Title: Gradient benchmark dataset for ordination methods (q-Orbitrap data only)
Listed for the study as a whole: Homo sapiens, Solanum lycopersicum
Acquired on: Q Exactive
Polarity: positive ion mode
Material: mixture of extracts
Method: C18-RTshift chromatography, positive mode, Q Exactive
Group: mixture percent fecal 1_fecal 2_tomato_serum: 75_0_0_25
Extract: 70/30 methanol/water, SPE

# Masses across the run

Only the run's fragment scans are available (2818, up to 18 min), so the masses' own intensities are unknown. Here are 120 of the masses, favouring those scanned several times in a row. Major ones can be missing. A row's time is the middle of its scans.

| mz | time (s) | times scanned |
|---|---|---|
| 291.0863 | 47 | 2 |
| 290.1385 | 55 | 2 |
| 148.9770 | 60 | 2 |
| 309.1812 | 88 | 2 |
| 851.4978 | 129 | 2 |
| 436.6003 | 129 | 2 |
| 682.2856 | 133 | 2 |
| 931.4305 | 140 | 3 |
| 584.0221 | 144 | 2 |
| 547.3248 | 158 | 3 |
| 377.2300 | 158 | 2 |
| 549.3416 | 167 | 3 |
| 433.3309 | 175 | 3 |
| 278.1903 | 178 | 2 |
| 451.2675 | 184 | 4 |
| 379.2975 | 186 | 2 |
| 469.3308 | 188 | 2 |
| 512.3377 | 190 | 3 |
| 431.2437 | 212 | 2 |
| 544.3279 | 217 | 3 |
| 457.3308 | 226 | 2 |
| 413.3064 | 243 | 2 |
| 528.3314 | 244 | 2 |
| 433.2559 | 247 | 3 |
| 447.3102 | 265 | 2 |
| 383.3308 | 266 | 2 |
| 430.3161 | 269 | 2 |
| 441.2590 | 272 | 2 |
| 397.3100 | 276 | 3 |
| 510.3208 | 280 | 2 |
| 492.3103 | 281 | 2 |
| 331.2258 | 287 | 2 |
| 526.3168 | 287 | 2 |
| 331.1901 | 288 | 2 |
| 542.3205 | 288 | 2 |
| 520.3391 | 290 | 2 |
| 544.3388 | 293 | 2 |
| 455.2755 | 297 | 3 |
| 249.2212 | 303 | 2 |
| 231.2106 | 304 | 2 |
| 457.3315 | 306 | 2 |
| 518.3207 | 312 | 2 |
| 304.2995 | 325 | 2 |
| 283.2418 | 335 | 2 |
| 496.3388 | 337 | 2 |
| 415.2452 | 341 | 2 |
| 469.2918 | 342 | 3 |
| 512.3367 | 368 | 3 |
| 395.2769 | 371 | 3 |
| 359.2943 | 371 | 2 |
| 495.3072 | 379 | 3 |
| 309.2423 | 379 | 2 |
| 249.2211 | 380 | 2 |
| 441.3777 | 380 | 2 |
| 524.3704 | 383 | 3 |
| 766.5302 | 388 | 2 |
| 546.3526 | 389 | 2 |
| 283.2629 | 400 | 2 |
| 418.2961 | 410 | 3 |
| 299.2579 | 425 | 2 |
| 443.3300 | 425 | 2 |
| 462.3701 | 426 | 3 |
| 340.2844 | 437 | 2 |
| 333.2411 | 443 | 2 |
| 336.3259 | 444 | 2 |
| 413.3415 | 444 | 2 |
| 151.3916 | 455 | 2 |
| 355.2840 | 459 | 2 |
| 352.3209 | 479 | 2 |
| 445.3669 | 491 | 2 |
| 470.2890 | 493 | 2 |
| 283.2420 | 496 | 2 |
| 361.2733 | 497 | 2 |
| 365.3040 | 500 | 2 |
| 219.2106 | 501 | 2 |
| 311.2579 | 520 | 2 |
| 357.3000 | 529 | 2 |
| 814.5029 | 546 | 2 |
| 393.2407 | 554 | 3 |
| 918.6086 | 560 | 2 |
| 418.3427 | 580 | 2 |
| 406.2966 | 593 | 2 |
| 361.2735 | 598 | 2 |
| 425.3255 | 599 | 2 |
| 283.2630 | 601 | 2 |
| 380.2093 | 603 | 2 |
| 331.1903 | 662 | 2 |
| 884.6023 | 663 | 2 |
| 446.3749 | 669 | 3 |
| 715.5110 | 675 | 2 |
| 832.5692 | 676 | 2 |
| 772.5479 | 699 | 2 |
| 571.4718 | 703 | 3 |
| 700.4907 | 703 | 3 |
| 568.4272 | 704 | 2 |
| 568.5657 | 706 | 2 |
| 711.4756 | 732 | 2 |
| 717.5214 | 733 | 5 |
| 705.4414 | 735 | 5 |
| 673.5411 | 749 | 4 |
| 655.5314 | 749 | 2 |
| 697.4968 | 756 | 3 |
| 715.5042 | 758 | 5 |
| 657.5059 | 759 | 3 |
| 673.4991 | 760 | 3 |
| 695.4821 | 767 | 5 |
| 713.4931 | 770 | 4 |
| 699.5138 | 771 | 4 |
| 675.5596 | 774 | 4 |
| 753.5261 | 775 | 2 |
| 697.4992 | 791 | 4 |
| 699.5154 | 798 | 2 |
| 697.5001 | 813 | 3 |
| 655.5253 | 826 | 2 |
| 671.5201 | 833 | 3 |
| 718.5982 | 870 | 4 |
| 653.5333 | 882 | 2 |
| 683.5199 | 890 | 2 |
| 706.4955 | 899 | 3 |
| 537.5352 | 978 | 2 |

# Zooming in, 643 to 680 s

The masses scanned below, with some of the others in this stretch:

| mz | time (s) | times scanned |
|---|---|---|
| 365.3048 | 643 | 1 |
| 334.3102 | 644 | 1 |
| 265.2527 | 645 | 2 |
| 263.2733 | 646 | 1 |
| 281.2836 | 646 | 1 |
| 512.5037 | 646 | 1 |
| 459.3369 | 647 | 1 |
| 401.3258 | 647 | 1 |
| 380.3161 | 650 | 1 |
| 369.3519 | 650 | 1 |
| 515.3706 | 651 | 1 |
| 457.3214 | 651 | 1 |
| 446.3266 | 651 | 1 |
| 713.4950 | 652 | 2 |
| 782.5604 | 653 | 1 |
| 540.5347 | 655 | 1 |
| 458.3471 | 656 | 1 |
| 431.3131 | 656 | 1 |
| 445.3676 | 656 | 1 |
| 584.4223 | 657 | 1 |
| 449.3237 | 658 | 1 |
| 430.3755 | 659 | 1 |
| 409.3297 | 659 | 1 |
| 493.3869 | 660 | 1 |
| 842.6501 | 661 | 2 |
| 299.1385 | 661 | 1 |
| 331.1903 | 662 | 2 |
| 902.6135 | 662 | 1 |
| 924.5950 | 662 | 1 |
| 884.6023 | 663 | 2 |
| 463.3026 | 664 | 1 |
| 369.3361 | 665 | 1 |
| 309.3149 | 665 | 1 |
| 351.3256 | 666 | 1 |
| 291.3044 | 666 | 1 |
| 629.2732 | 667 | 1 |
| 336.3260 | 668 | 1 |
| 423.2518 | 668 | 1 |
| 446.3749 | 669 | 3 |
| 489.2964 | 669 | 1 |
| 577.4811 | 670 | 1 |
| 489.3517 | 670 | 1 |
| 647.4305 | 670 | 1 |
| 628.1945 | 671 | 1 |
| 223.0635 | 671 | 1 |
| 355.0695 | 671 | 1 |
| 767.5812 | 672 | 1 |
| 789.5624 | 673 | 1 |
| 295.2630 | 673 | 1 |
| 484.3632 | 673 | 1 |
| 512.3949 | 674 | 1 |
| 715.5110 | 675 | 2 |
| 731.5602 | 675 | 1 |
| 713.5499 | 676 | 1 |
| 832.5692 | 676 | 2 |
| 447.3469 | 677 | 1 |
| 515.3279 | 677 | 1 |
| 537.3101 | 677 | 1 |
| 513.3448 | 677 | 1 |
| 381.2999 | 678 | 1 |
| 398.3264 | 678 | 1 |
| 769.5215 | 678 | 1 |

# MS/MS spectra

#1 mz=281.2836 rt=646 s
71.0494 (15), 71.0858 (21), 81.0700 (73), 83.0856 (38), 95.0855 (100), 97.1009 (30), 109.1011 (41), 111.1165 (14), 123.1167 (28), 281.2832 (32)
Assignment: Composition C19H37O+; not identified further. Estimated probability 1.00.
Fragment ions: 71.0494 = C4H7O+; 71.0858 = C5H11+; 81.0700 = C6H9+; 83.0856 = C6H11+; 95.0855 = C7H11+; 97.1009 = C7H13+; 109.1011 = C8H13+; 111.1165 = C8H15+; 281.2832 = C19H37O+ (precursor)

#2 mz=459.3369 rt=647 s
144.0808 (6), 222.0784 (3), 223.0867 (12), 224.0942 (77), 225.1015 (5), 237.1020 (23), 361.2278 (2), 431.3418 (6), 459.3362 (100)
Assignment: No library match. Ranked ion formulas (unconfirmed): C31H43N2O+, score 0.78. Top candidate: [M+H]+ of C31H42N2O. Under C31H43N2O+: assigned ions: 431.3418 C30H43N2+, 237.1020 C15H13N2O+, 225.1015 C14H13N2O+, 223.0867 C14H11N2O+, 144.0808 C10H10N+.

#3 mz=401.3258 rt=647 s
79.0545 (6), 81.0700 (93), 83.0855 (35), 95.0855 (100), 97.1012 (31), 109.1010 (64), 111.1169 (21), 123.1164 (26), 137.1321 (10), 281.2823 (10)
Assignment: C23H45O5+; most likely C23H44O5 as [M+H]+. No structure assigned. Estimated probability 0.93.
Fragment ions: 79.0545 = C6H7+; 81.0700 = C6H9+; 83.0855 = C6H11+; 95.0855 = C7H11+; 97.1012 = C7H13+; 109.1010 = C8H13+; 111.1169 = C8H15+; 137.1321 = C10H17+

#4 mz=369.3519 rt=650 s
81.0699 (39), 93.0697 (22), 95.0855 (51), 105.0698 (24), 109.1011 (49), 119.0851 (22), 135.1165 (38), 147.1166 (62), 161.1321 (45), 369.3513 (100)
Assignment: Composition C27H45+; not identified further. Estimated probability 1.00.
Fragment ions: 81.0699 = C6H9+; 93.0697 = C7H9+; 95.0855 = C7H11+; 105.0698 = C8H9+; 109.1011 = C8H13+; 119.0851 = C9H11+; 147.1166 = C11H15+; 161.1321 = C12H17+; 369.3513 = C27H45+ (precursor)

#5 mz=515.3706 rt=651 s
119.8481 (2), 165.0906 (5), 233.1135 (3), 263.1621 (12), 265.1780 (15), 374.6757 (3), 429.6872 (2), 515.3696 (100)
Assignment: Best ion formula, uncertain: C30H52NaO5+. Estimated probability 0.61.
Fragment ions: 165.0906 = C10H13O2+; 263.1621 = C14H24NaO3+; 265.1780 = C14H26NaO3+; 515.3696 = C30H52NaO5+ (precursor)

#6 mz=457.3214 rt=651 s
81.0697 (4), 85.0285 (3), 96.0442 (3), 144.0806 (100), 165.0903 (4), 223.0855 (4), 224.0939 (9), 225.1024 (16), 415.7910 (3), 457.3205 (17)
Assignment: Best ion formula, uncertain: C31H41N2O+. Estimated probability 0.71.
Fragment ions: 144.0806 = C10H10N+; 223.0855 = C14H11N2O+; 225.1024 = C14H13N2O+; 457.3205 = C31H41N2O+ (precursor)

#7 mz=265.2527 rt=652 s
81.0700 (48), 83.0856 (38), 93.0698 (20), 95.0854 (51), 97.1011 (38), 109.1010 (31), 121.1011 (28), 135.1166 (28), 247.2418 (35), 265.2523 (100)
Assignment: FA 18:1, C18H34O2, [M+H-H2O]+ (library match). The chain is known only by its carbons and double bonds.
Fragment ions: 81.0700 = C6H9+; 83.0856 = C6H11+; 93.0698 = C7H9+; 95.0854 = C7H11+; 97.1011 = C7H13+; 109.1010 = C8H13+; 247.2418 = C18H31+ loss of H2O; 265.2523 = C18H33O+ (precursor)

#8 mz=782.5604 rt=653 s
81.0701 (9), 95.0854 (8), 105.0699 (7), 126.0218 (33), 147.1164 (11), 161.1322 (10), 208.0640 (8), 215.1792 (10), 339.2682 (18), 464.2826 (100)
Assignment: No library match. No formula scored well. Low-mass fragments fit 161.1322 C12H17+, 147.1164 C11H15+, 105.0699 C8H9+, 95.0854 C7H11+, 81.0701 C6H9+.

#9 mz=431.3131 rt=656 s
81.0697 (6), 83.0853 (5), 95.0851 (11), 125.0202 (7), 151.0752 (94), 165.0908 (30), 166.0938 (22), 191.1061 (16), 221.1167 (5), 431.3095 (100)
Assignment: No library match. Ranked ion formulas (unconfirmed): C25H44NaO4+, score 0.14. Low-mass fragments fit 151.0752 C9H11O2+, 95.0851 C7H11+, 83.0853 C6H11+, 81.0697 C6H9+.

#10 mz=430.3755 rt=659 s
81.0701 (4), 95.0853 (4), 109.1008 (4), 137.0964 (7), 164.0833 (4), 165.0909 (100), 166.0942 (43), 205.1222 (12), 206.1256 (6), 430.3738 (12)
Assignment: Best ion formula, uncertain: C29H49O2+. The selected precursor is its M+1 isotope peak. Estimated probability 0.86.

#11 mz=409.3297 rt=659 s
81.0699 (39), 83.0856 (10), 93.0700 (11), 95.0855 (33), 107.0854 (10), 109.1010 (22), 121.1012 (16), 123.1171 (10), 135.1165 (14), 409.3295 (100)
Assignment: A weak lead: MG 22:3, C25H44O4, [M+H]+. Estimated probability 0.67.
Fragment ions: 81.0699 = C6H9+; 83.0856 = C6H11+; 93.0700 = C7H9+; 95.0855 = C7H11+; 107.0854 = C8H11+; 109.1010 = C8H13+; 409.3295 = C25H45O4+ (precursor)

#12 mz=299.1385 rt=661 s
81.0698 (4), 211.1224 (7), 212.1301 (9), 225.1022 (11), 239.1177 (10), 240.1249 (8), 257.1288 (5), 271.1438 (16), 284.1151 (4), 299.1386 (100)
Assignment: C17H19N2O3+; most likely C17H18N2O3 as [M+H]+. No structure assigned. Estimated probability 0.78.
Fragment ions: 81.0698 = C6H9+; 211.1224 = C14H15N2+ loss of C3H4O3; 212.1301 = C14H16N2+•; 225.1022 = C14H13N2O+ loss of C3H6O2; 239.1177 = C15H15N2O+ loss of C2H4O2; 240.1249 = C15H16N2O+•; 257.1288 = C15H17N2O2+ loss of C2H2O; 271.1438 = C16H19N2O2+ loss of CO; 284.1151 = C16H16N2O3+•; 299.1386 = C17H19N2O3+ (precursor)

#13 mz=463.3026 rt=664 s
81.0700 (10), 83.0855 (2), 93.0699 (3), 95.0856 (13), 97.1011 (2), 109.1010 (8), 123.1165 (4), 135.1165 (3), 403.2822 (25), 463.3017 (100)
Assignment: Best ion formula, uncertain: C25H44NaO6+.
Fragment ions: 81.0700 = C6H9+; 83.0855 = C6H11+; 93.0699 = C7H9+; 95.0856 = C7H11+; 97.1011 = C7H13+; 109.1010 = C8H13+; 403.2822 = C23H40NaO4+ loss of C2H4O2; 463.3017 = C25H44NaO6+ (precursor)

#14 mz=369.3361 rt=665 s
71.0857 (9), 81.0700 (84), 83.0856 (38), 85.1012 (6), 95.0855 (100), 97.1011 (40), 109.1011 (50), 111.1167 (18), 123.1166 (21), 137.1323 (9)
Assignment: Composition C23H45O3+; not identified further. Estimated probability 1.00.
Fragment ions: 71.0857 = C5H11+; 81.0700 = C6H9+; 83.0856 = C6H11+; 85.1012 = C6H13+; 95.0855 = C7H11+; 97.1011 = C7H13+; 109.1011 = C8H13+; 111.1167 = C8H15+; 137.1323 = C10H17+

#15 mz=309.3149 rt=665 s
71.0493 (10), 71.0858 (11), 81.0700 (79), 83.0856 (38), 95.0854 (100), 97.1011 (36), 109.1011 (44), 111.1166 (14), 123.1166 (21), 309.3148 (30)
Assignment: A weak lead: FOH 21:2, C21H40O, [M+H]+. Estimated probability 0.50.
Fragment ions: 71.0493 = C4H7O+; 71.0858 = C5H11+; 81.0700 = C6H9+; 83.0856 = C6H11+; 95.0854 = C7H11+; 97.1011 = C7H13+; 109.1011 = C8H13+; 111.1166 = C8H15+; 309.3148 = C21H41O+ (precursor)

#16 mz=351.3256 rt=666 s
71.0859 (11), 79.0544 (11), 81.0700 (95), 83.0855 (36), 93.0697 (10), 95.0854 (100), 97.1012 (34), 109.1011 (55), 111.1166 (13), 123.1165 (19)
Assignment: Composition C23H43O2+; not identified further. Estimated probability 0.98.
Fragment ions: 71.0859 = C5H11+; 79.0544 = C6H7+; 81.0700 = C6H9+; 83.0855 = C6H11+; 93.0697 = C7H9+; 95.0854 = C7H11+; 97.1012 = C7H13+; 109.1011 = C8H13+; 111.1166 = C8H15+

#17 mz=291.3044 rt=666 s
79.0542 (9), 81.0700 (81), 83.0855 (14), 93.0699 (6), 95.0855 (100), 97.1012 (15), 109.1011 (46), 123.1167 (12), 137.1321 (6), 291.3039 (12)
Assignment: Comes out with scan 15, and the two masses fit one molecule, C21H40O, as [M+H]+ there and [M+H-H2O]+ here. So this ion is probably C21H39+.
Fragment ions: 79.0542 = C6H7+; 81.0700 = C6H9+; 83.0855 = C6H11+; 93.0699 = C7H9+; 95.0855 = C7H11+; 97.1012 = C7H13+; 109.1011 = C8H13+; 137.1321 = C10H17+; 291.3039 = C21H39+ (precursor)

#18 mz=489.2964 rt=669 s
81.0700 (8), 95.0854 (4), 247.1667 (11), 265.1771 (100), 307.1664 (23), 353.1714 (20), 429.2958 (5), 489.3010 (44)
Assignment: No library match. Ranked ion formulas (unconfirmed): C23H47NaO7P+, score 0.19. Low-mass fragments fit 81.0700 C6H9+.

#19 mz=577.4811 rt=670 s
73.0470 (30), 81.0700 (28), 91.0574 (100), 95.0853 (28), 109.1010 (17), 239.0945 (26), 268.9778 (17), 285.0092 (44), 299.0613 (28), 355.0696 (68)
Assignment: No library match. No formula scored well. Low-mass fragments fit 109.1010 C8H13+, 95.0853 C7H11+, 81.0700 C6H9+.

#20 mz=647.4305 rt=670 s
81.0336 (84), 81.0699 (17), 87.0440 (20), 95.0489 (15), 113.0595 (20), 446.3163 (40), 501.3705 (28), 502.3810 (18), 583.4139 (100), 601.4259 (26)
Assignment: C41H59O6+ fits the precursor's mass; [M+H]+ of C41H58O6. Structure not assigned.
Fragment ions: 81.0336 = C5H5O+; 81.0699 = C6H9+; 87.0440 = C4H7O2+; 95.0489 = C6H7O+; 113.0595 = C6H9O2+; 446.3163 = C31H42O2+•; 501.3705 = C35H49O2+; 502.3810 = C35H50O2+•; 583.4139 = C40H55O3+ loss of CH2O2 + H2O; 601.4259 = C40H57O4+ loss of CH2O2

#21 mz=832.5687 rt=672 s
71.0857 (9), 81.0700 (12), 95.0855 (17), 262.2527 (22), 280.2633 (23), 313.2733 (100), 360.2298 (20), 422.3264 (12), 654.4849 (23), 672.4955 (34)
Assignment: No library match. No formula scored well. Low-mass fragments fit 95.0855 C7H11+, 81.0700 C6H9+, 71.0857 C5H11+.

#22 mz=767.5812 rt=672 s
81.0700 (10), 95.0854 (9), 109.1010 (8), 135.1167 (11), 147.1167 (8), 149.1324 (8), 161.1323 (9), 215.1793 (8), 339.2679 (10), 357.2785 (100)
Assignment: Tentatively CC(CCC(=O)OC1CCC2(C)C(CCC3C2CC(O)C2(C)C(C(C)CCC(=O)O)CCC32)C1)C1CCC2C3CCC4CC(O)CCC4(C)C3CC(O)C12C or a related isomer (C48H78O7, [M+H]+). Estimated probability 0.51. Likely class: Steroids and steroid derivatives.
Fragment ions: 81.0700 = C6H9+; 95.0854 = C7H11+; 109.1010 = C8H13+; 147.1167 = C11H15+; 149.1324 = C11H17+; 161.1323 = C12H17+; 215.1793 = C16H23+; 339.2679 = C24H35O+; 357.2785 = C24H37O2+

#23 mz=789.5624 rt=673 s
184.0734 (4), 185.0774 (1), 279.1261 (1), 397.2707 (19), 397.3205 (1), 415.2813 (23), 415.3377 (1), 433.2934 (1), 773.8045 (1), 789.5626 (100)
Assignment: Elutes with scan 22, and together they fit one molecule, C48H78O7, as [M+H]+ there and [M+Na]+ here. Going by this scan only: Likely CC(CCC(=O)O)C1CCC2C3C(O)CC4CC(OC(=O)CCC(C)C5CCC6C7CCC8CC(O)CCC8(C)C7CC(O)C56C)CCC4(C)C3CCC12C or a close isomer (C48H78O7, [M+Na]+). Estimated probability 0.71.
Fragment ions: 397.2707 = C24H38NaO3+; 415.2813 = C24H40NaO4+; 789.5626 = C48H78NaO7+ (precursor)
Chance of each structure for C48H78O7 [M+Na]+: 0.13 CC(CCC(=O)O)C1CCC2C3C(O)CC4CC(OC(=O)CCC(C)C5CCC6C7CCC8CC(O)CCC8(C)C7CC(O)C56C)CCC4(C)C3CCC12C; 0.08 CC(CCC(=O)OC(=O)CCC(C)C1CCC2C3C(O)CC4CC(O)CCC4(C)C3CCC12C)C1CCC2C3C(O)CC4CC(O)CCC4(C)C3CCC12C; 0.08 CC(CCC(=O)OC1CCC2(C)C(CCC3C2CC(O)C2(C)C(C(C)CCC(=O)O)CCC32)C1)C1CCC2C3CCC4CC(O)CCC4(C)C3CC(O)C12C; 0.06 CC(CCC(=O)OC1CCC2(C)C(C1)CC(O)C1C2CCC2(C)C(C(C)CCC(=O)O)CCC12)C1CCC2C3C(O)CC4CC(O)CCC4(C)C3CCC12C; 0.06 CC(CCC(=O)OC1CC2CC(O)CCC2(C)C2CCC3(C)C(C(C)CCC(=O)O)CCC3C12)C1CCC2C3C(O)CC4CC(O)CCC4(C)C3CCC12C; 0.59 other

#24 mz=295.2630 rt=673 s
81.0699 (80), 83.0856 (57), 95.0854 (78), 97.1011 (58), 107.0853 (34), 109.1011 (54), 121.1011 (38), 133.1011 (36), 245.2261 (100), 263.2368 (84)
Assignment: A weak lead: FA 18:1;O methyl ester, C19H36O3, [M+H-H2O]+. Estimated probability 0.64.
Fragment ions: 81.0699 = C6H9+; 83.0856 = C6H11+; 95.0854 = C7H11+; 97.1011 = C7H13+; 107.0853 = C8H11+; 109.1011 = C8H13+; 245.2261 = C18H29+; 263.2368 = C18H31O+ loss of CH4O

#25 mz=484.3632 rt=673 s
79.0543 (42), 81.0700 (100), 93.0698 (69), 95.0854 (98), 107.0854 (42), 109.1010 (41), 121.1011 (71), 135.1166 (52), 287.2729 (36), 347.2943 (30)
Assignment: Composition C27H50NO6+; not identified further. Estimated probability 1.00.
Fragment ions: 79.0543 = C6H7+; 81.0700 = C6H9+; 93.0698 = C7H9+; 95.0854 = C7H11+; 107.0854 = C8H11+; 109.1010 = C8H13+; 287.2729 = C21H35+; 347.2943 = C23H39O2+

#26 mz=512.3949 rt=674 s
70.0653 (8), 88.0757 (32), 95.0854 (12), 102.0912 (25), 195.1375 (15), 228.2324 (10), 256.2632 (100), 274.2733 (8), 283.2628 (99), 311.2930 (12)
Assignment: Best ion formula, uncertain: C29H54NO6+. Estimated probability 0.89.
Fragment ions: 95.0854 = C7H11+; 195.1375 = C12H19O2+; 228.2324 = C14H30NO+; 256.2632 = C16H34NO+; 274.2733 = C16H36NO2+; 283.2628 = C18H35O2+

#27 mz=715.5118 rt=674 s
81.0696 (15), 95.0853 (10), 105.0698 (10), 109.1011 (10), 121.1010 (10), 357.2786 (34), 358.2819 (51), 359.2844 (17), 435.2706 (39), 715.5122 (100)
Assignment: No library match. No formula scored well. Low-mass fragments fit 109.1011 C8H13+, 105.0698 C8H9+, 95.0853 C7H11+, 81.0696 C6H9+.

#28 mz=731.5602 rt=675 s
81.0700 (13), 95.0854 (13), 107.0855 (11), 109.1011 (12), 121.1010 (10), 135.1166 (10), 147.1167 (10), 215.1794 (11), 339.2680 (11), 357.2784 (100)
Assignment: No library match. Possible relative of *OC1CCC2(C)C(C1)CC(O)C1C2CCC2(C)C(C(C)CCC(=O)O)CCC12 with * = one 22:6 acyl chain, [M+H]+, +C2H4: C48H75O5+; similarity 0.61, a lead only. Ranked ion formulas (unconfirmed): C48H75O5+, score 0.63; C41H80O8P+, score 0.13. Top candidate: [M+H]+ of C48H74O5. Under C48H75O5+: peaks explained: 357.2784 C24H37O2+, 339.2680 C24H35O+, 215.1794 C16H23+, 147.1167 C11H15+, 109.1011 C8H13+, 107.0855 C8H11+, 95.0854 C7H11+, 81.0700 C6H9+.

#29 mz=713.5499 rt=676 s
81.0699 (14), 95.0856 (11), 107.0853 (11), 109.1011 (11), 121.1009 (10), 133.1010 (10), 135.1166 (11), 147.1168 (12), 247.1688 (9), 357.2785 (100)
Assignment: Possibly a dimer of the ion at 357.2785. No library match. Ranked ion formulas (unconfirmed): C48H73O4+, score 0.67. Top candidate: [M+H]+ of C48H72O4. Under C48H73O4+: peaks explained: 357.2785 C24H37O2+, 247.1688 C16H23O2+, 147.1168 C11H15+, 109.1011 C8H13+, 107.0853 C8H11+, 95.0856 C7H11+, 81.0699 C6H9+.

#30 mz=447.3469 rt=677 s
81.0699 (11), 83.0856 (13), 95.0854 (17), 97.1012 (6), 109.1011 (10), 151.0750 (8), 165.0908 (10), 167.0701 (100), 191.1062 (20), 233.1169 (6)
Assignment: Best ion formula, uncertain: C28H47O4+. Estimated probability 0.78.
Fragment ions: 81.0699 = C6H9+; 83.0856 = C6H11+; 95.0854 = C7H11+; 97.1012 = C7H13+; 109.1011 = C8H13+; 151.0750 = C9H11O2+; 165.0908 = C10H13O2+; 167.0701 = C9H11O3+; 191.1062 = C12H15O2+; 233.1169 = C14H17O3+

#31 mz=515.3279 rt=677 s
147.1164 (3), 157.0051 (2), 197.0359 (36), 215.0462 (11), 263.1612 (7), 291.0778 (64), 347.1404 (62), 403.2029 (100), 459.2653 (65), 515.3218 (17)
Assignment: C31H48O4P+; most likely C31H47O4P as [M+H]+. No structure assigned. Estimated probability 0.82.
Fragment ions: 197.0359 = C9H10O3P+; 215.0462 = C9H12O4P+; 291.0778 = C15H16O4P+; 347.1404 = C19H24O4P+; 403.2029 = C23H32O4P+; 459.2653 = C27H40O4P+ loss of C4H8

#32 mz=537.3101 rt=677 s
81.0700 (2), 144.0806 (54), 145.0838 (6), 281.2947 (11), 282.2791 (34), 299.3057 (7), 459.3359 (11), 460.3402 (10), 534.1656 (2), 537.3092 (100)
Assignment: Comes out with scan 31, and together they fit one molecule, C31H47O4P, as [M+H]+ there and [M+Na]+ here. That would make the ion C31H47NaO4P+.

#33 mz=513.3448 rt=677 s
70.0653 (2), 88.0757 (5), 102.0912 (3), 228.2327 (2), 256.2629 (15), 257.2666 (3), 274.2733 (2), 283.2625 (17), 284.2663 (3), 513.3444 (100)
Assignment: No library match. Ranked ion formulas (unconfirmed): C32H46N2NaO2+, score 0.11. Low-mass fragments fit 102.0912 C5H12NO+, 88.0757 C4H10NO+, 70.0653 C4H8N+.

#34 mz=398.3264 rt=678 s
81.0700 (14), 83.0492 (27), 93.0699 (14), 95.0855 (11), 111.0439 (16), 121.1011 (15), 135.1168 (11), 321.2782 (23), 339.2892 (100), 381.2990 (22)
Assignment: Composition C23H44NO4+; not identified further. Estimated probability 1.00.
Fragment ions: 81.0700 = C6H9+; 83.0492 = C5H7O+; 93.0699 = C7H9+; 95.0855 = C7H11+; 111.0439 = C6H7O2+; 321.2782 = C21H37O2+ loss of C2H7NO2; 339.2892 = C21H39O3+ loss of C2H5NO; 381.2990 = C23H41O4+ loss of NH3

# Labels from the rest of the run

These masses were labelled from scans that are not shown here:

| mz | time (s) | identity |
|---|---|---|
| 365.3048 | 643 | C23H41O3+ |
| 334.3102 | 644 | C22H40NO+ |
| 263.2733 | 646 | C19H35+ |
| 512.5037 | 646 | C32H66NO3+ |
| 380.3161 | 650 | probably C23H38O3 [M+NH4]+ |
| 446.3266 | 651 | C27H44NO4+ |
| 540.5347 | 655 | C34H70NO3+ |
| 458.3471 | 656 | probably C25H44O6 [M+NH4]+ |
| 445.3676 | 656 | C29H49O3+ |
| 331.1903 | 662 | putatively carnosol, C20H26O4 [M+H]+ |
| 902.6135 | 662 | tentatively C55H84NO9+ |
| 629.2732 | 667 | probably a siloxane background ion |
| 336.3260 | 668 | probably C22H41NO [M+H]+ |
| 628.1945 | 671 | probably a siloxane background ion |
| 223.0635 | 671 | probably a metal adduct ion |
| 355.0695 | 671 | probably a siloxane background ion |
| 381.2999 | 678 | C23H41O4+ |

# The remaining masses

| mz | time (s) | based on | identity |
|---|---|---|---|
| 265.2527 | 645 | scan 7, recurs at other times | putatively FA 18:1, C18H34O2 [M+H-H2O]+ (perhaps background, or a peak's tail) |
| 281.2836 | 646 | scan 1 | C19H37O+ |
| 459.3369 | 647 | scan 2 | no label |
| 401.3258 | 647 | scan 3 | probably C23H44O5 [M+H]+ |
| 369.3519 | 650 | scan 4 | C27H45+ |
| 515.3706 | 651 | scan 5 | tentatively C30H52NaO5+ |
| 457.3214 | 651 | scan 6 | tentatively C31H41N2O+ |
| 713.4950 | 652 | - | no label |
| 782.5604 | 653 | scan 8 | no label |
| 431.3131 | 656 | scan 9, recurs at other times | no label (perhaps background, or a peak's tail) |
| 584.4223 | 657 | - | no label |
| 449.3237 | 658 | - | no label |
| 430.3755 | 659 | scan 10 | perhaps an isotope peak of C29H49O2+ |
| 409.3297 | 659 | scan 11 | tentatively MG 22:3, C25H44O4 [M+H]+ |
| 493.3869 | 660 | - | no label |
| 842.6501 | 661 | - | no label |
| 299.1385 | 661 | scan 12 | probably C17H18N2O3 [M+H]+ |
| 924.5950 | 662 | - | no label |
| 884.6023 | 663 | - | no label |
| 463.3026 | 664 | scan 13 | tentatively C25H44NaO6+ |
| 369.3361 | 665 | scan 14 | C23H45O3+ |
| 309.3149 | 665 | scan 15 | tentatively FOH 21:2, C21H40O [M+H]+ |
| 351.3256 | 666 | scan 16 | C23H43O2+ |
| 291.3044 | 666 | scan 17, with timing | probably [M+H-H2O]+ of the molecule that gives 309.3149 (tentatively FOH 21:2) |
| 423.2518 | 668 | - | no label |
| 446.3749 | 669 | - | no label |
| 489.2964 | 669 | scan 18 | no label |
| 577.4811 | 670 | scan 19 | no label |
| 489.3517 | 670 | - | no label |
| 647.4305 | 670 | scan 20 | probably C41H58O6 [M+H]+ |
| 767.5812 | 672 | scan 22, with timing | tentatively CC(CCC(=O)OC1CCC2(C)C(CCC3C2CC(O)C2(C)C(C(C)CCC(=O)O)CCC32)C1)C1CCC2C3CCC4CC(O)CCC4(C)C3CC(O)C12C or an isomer, C48H78O7 [M+H]+, though it may just be [M+H]+ of the molecule that gives 789.5624 (C48H78O7) |
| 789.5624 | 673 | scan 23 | likely CC(CCC(=O)O)C1CCC2C3C(O)CC4CC(OC(=O)CCC(C)C5CCC6C7CCC8CC(O)CCC8(C)C7CC(O)C56C)CCC4(C)C3CCC12C or an isomer, C48H78O7 [M+Na]+ |
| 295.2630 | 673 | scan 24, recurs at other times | tentatively FA 18:1;O methyl ester, C19H36O3 [M+H-H2O]+ (perhaps background, or a peak's tail) |
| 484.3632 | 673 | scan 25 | C27H50NO6+ |
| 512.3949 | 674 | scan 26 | tentatively C29H54NO6+ |
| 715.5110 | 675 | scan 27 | no label |
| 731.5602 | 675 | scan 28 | no label |
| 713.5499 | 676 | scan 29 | no label |
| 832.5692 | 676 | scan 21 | no label |
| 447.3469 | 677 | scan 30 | tentatively C28H47O4+ |
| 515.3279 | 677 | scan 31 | probably C31H47O4P [M+H]+ |
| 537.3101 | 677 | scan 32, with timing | probably [M+Na]+ of the molecule that gives 515.3279 (C31H47O4P) |
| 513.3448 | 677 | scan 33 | no label |
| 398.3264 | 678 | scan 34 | C23H44NO4+ |
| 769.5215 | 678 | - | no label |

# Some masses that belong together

- At 665 s, 2 masses probably come from one molecule, tentatively FOH 21:2 (C21H40O): 309.3149 [M+H]+ and 291.3044 [M+H-H2O]+.
- At 677 s, 2 masses probably come from one molecule, C31H47O4P: 515.3279 [M+H]+ and 537.3101 [M+Na]+.